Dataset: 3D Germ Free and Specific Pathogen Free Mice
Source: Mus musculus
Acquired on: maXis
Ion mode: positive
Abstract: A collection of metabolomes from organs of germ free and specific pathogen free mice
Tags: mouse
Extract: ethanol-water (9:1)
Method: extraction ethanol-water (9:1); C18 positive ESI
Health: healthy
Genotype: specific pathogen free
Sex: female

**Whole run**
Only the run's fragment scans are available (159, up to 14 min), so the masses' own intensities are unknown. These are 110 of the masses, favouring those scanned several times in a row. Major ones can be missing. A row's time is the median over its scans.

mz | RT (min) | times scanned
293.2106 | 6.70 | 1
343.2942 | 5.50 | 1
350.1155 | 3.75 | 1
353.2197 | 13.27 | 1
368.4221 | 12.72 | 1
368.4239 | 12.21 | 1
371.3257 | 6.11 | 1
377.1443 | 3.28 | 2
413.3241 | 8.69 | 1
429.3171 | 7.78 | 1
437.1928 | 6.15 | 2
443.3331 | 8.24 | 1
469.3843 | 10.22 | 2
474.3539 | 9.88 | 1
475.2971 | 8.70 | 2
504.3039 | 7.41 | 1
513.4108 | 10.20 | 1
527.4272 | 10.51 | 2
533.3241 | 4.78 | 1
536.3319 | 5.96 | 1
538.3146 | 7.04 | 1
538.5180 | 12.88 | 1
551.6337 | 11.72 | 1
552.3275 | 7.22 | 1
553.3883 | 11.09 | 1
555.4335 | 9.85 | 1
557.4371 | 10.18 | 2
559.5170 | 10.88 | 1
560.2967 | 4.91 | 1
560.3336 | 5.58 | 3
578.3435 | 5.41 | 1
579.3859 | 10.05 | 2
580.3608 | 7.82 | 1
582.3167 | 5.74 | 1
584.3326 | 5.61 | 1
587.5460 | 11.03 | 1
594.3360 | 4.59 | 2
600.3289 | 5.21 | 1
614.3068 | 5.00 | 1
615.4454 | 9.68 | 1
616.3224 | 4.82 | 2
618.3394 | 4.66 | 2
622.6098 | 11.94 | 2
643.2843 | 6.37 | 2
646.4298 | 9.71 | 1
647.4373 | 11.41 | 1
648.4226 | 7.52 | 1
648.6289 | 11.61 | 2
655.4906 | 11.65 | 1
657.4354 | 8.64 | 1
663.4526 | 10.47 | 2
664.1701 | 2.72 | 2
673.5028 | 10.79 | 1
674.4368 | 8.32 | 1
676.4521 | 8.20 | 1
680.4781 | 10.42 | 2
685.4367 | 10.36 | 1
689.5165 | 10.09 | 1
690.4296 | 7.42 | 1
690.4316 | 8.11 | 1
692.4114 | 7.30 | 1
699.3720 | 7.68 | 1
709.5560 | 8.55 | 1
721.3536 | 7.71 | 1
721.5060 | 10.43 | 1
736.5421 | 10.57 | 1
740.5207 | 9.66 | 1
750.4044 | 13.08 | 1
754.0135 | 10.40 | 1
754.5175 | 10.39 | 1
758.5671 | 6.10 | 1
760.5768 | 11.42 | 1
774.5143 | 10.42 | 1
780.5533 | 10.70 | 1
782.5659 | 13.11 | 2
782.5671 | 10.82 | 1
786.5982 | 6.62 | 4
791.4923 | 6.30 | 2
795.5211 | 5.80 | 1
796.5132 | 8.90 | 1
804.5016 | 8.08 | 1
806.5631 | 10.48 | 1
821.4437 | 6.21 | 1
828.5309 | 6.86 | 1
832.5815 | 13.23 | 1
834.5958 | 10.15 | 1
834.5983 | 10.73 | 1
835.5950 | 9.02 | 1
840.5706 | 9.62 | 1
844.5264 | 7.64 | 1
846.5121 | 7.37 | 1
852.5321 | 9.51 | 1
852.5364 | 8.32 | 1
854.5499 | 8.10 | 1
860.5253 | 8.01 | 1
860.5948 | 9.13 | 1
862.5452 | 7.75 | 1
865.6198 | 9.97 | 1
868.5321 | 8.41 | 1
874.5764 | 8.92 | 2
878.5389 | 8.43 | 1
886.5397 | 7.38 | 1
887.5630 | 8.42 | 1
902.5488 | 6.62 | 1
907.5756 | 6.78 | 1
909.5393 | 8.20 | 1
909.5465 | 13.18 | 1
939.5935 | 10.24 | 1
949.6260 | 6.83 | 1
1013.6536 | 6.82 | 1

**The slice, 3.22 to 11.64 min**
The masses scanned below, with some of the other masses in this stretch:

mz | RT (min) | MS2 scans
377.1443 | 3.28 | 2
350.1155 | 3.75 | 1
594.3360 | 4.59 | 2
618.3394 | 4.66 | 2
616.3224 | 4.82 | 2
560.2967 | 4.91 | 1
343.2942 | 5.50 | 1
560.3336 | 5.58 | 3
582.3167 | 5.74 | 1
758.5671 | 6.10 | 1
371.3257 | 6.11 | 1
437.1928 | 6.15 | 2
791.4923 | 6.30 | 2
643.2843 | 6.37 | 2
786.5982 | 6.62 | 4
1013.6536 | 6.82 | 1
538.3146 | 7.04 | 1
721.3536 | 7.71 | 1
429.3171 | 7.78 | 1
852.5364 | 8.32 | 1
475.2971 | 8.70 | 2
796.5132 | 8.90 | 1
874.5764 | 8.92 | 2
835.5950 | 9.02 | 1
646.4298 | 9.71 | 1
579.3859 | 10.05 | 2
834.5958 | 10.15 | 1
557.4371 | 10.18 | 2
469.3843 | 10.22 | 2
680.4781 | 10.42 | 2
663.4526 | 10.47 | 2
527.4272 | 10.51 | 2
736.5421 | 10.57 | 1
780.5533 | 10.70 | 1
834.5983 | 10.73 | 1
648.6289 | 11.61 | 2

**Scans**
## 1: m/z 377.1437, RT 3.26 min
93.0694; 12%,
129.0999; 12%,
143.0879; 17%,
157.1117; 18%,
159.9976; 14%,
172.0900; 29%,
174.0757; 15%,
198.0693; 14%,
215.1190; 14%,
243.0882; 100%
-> Tentatively Riboflavin, Cc1cc2nc3c(=O)[nH]c(=O)nc-3n(CC(O)C(O)C(O)CO)c2cc1C (C17H20N4O6, [M+H]+).
Peak formulas, by exact mass: 93.0694 C7H9+ | 174.0757 C7H12NO4+ | 215.1190 C13H15N2O+ | 243.0882 C12H11N4O2+
Chance of each structure for C17H20N4O6 [M+H]+: Riboflavin, Cc1cc2nc3c(=O)[nH]c(=O)nc-3n(CC(O)C(O)C(O)CO)c2cc1C 0.62 | Cc1ccc2c(nc3c(=O)[nH]c(=O)nc-3n2CC(O)C(O)C(O)CO)c1C 0.08 | something else 0.30

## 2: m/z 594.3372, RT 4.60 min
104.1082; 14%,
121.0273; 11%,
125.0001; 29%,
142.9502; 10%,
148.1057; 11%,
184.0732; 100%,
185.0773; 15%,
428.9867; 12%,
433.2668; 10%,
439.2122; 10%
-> Unassigned.

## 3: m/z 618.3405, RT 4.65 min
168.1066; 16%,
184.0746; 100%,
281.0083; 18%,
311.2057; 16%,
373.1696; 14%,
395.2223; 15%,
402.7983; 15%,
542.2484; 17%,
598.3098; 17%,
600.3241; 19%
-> Best ion formula, uncertain: C30H53NO10P+.

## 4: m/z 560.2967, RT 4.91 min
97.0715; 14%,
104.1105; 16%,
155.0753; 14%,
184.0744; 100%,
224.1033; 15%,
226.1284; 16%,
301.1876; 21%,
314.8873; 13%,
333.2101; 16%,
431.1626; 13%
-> No confident match or formula.

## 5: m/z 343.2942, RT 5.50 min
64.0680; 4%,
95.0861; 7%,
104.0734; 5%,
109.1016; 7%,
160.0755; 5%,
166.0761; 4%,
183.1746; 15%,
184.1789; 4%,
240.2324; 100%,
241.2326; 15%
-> Ion formula C19H39N2O3+; adduct and structure open. Likely class: Carboxylic acids and derivatives.
Peak formulas, by exact mass: 95.0861 C7H11+ | 109.1016 C8H13+ | 183.1746 C12H23O+ | 240.2324 C15H30NO+

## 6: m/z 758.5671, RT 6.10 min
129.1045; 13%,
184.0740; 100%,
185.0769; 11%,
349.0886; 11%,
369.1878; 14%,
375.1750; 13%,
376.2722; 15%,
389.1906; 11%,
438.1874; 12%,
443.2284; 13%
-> Level 3: PC 34:2 | C42H80NO8P | [M+H]+.

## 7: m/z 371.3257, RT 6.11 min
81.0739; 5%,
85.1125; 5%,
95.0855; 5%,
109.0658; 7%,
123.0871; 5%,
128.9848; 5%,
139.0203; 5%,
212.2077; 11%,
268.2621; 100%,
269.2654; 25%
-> Ion formula C21H43N2O3+; adduct and structure open.
Peak formulas, by exact mass: 95.0855 C7H11+ | 268.2621 C17H34NO+

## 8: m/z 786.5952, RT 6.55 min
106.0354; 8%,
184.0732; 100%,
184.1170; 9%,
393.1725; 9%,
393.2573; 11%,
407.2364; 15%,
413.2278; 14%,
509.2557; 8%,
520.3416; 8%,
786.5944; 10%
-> [M+H]+ of PC 36:2, C44H84NO8P (rule-based lipid annotation).
Peak formulas, by exact mass: 520.3416 C26H51NO7P+ | 786.5944 C44H85NO8P+ precursor

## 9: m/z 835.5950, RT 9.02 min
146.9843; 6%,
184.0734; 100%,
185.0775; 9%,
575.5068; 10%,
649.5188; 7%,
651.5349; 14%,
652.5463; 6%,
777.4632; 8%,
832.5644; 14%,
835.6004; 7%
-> Ion C47H84N2O8P+, likely [M+H]+ of C47H83N2O8P; structure open.
Peak formulas, by exact mass: 146.9843 C4H4O4P+ | 835.6004 C47H84N2O8P+ precursor

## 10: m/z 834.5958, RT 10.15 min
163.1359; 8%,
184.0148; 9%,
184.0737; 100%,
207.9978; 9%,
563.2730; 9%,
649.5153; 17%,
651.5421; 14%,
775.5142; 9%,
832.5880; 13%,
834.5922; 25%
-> Probably PC 40:6, C48H84NO8P, as [M+H]+.
Peak formulas, by exact mass: 184.0148 C7H7NO3P+

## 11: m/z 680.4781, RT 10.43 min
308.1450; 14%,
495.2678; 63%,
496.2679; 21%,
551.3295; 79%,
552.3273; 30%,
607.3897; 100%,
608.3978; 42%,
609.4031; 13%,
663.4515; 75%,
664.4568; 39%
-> [M+NH4]+ of C42H63O4P, probably Tris(2,4-di-tert-butylphenyl)phosphate, CC(C)(C)c1ccc(OP(=O)(Oc2ccc(C(C)(C)C)cc2C(C)(C)C)Oc2ccc(C(C)(C)C)cc2C(C)(C)C)c(C(C)(C)C)c1.
Peak formulas, by exact mass: 308.1450 C23H18N+ | 495.2678 C30H40O4P+ | 551.3295 C34H48O4P+ | 607.3897 C38H56O4P+ | 608.3978 C38H57O4P+• | 663.4515 C42H64O4P+
Chance of each structure for C42H63O4P [M+NH4]+: Tris(2,4-di-tert-butylphenyl)phosphate, CC(C)(C)c1ccc(OP(=O)(Oc2ccc(C(C)(C)C)cc2C(C)(C)C)Oc2ccc(C(C)(C)C)cc2C(C)(C)C)c(C(C)(C)C)c1 0.80 | something else 0.20

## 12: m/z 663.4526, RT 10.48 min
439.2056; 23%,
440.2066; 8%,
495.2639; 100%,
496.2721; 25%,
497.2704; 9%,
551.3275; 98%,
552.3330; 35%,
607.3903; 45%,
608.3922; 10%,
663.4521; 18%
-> Appears at about the same time as scan 11, and together they fit one molecule, C42H63O4P, as [M+NH4]+ there and [M+H]+ here. [M+H]+ of C42H63O4P. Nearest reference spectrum Tris(2,4-di-tert-butylphenyl)phosphate, O(c1ccc(C(C)(C)C)cc1C(C)(C)C)P(=O)(Oc1ccc(C(C)(C)C)cc1C(C)(C)C)Oc1ccc(C(C)(C)C)cc1C(C)(C)C; the fit is partial, so an isomer is as likely.
Peak formulas, by exact mass: 439.2056 C26H32O4P+ | 495.2639 C30H40O4P+ | 496.2721 C30H41O4P+• | 551.3275 C34H48O4P+ | 607.3903 C38H56O4P+ | 663.4521 C42H64O4P+ precursor

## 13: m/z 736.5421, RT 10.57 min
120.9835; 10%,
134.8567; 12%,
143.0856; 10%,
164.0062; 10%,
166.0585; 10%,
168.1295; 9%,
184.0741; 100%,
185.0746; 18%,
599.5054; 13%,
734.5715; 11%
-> Small ions: 143.0856 C11H11+.

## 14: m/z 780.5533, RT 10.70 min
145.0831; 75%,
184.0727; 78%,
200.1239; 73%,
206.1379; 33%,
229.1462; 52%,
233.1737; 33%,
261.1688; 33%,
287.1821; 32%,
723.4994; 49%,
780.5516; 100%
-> phosphatidylcholine; PC 36:5; C44H78NO8P; [M+H]+.
Peak formulas, by exact mass: 206.1379 C9H20NO4+ | 229.1462 C15H19NO+• | 233.1737 C12H25O4+ | 261.1688 C13H25O5+ | 780.5516 C44H79NO8P+ precursor

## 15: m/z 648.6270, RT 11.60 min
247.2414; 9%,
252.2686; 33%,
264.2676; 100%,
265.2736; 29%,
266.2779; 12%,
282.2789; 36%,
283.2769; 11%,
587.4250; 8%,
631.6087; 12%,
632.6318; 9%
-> Fragments are those of a ceramide. Mass fits Cer 18:1;O2/24:1, C42H81NO3, as [M+H]+.
Peak formulas, by exact mass: 247.2414 C18H31+ | 252.2686 C17H34N+ | 264.2676 C18H34N+ | 282.2789 C18H36NO+

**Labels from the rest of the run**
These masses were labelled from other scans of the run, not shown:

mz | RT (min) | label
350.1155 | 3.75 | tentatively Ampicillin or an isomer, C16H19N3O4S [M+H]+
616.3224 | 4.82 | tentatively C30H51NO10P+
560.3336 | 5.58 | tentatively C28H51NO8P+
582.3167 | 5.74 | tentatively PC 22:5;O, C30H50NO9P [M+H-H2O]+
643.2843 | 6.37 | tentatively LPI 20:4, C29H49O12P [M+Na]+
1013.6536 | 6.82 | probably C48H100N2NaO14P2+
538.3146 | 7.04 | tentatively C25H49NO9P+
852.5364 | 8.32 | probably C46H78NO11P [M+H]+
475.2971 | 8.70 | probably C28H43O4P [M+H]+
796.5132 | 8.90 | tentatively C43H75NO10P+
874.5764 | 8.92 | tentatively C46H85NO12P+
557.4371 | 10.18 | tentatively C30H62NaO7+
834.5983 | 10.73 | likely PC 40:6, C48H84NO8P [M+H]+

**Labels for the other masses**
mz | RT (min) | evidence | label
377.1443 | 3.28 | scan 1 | tentatively Riboflavin, C17H20N4O6 [M+H]+
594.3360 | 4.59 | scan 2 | no label
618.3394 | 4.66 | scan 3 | tentatively C30H53NO10P+
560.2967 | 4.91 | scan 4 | no label
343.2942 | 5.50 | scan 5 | C19H39N2O3+
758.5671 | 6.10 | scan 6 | PC 34:2, C42H80NO8P [M+H]+
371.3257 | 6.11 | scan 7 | C21H43N2O3+
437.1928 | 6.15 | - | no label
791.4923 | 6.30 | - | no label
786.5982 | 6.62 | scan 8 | PC 36:2, C44H84NO8P [M+H]+
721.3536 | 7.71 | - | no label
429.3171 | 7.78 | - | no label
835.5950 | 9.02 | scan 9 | probably C47H83N2O8P [M+H]+
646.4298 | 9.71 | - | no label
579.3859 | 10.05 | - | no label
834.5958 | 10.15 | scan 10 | likely PC 40:6, C48H84NO8P [M+H]+
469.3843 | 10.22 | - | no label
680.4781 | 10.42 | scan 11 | likely Tris(2,4-di-tert-butylphenyl)phosphate, C42H63O4P [M+NH4]+, usually a lab contaminant
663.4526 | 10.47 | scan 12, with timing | probably [M+H]+ of the molecule that gives 680.4781 (likely Tris(2,4-di-tert-butylphenyl)phosphate), usually a lab contaminant
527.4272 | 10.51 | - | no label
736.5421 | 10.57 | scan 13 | no label
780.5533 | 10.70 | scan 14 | PC 36:5, C44H78NO8P [M+H]+
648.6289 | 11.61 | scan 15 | Cer 18:1;O2/24:1, C42H81NO3 [M+H]+

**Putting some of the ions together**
- At 10.42 min, 2 masses probably come from one molecule, likely Tris(2,4-di-tert-butylphenyl)phosphate (C42H63O4P), usually a lab contaminant: 680.4781 [M+NH4]+ and 663.4526 [M+H]+.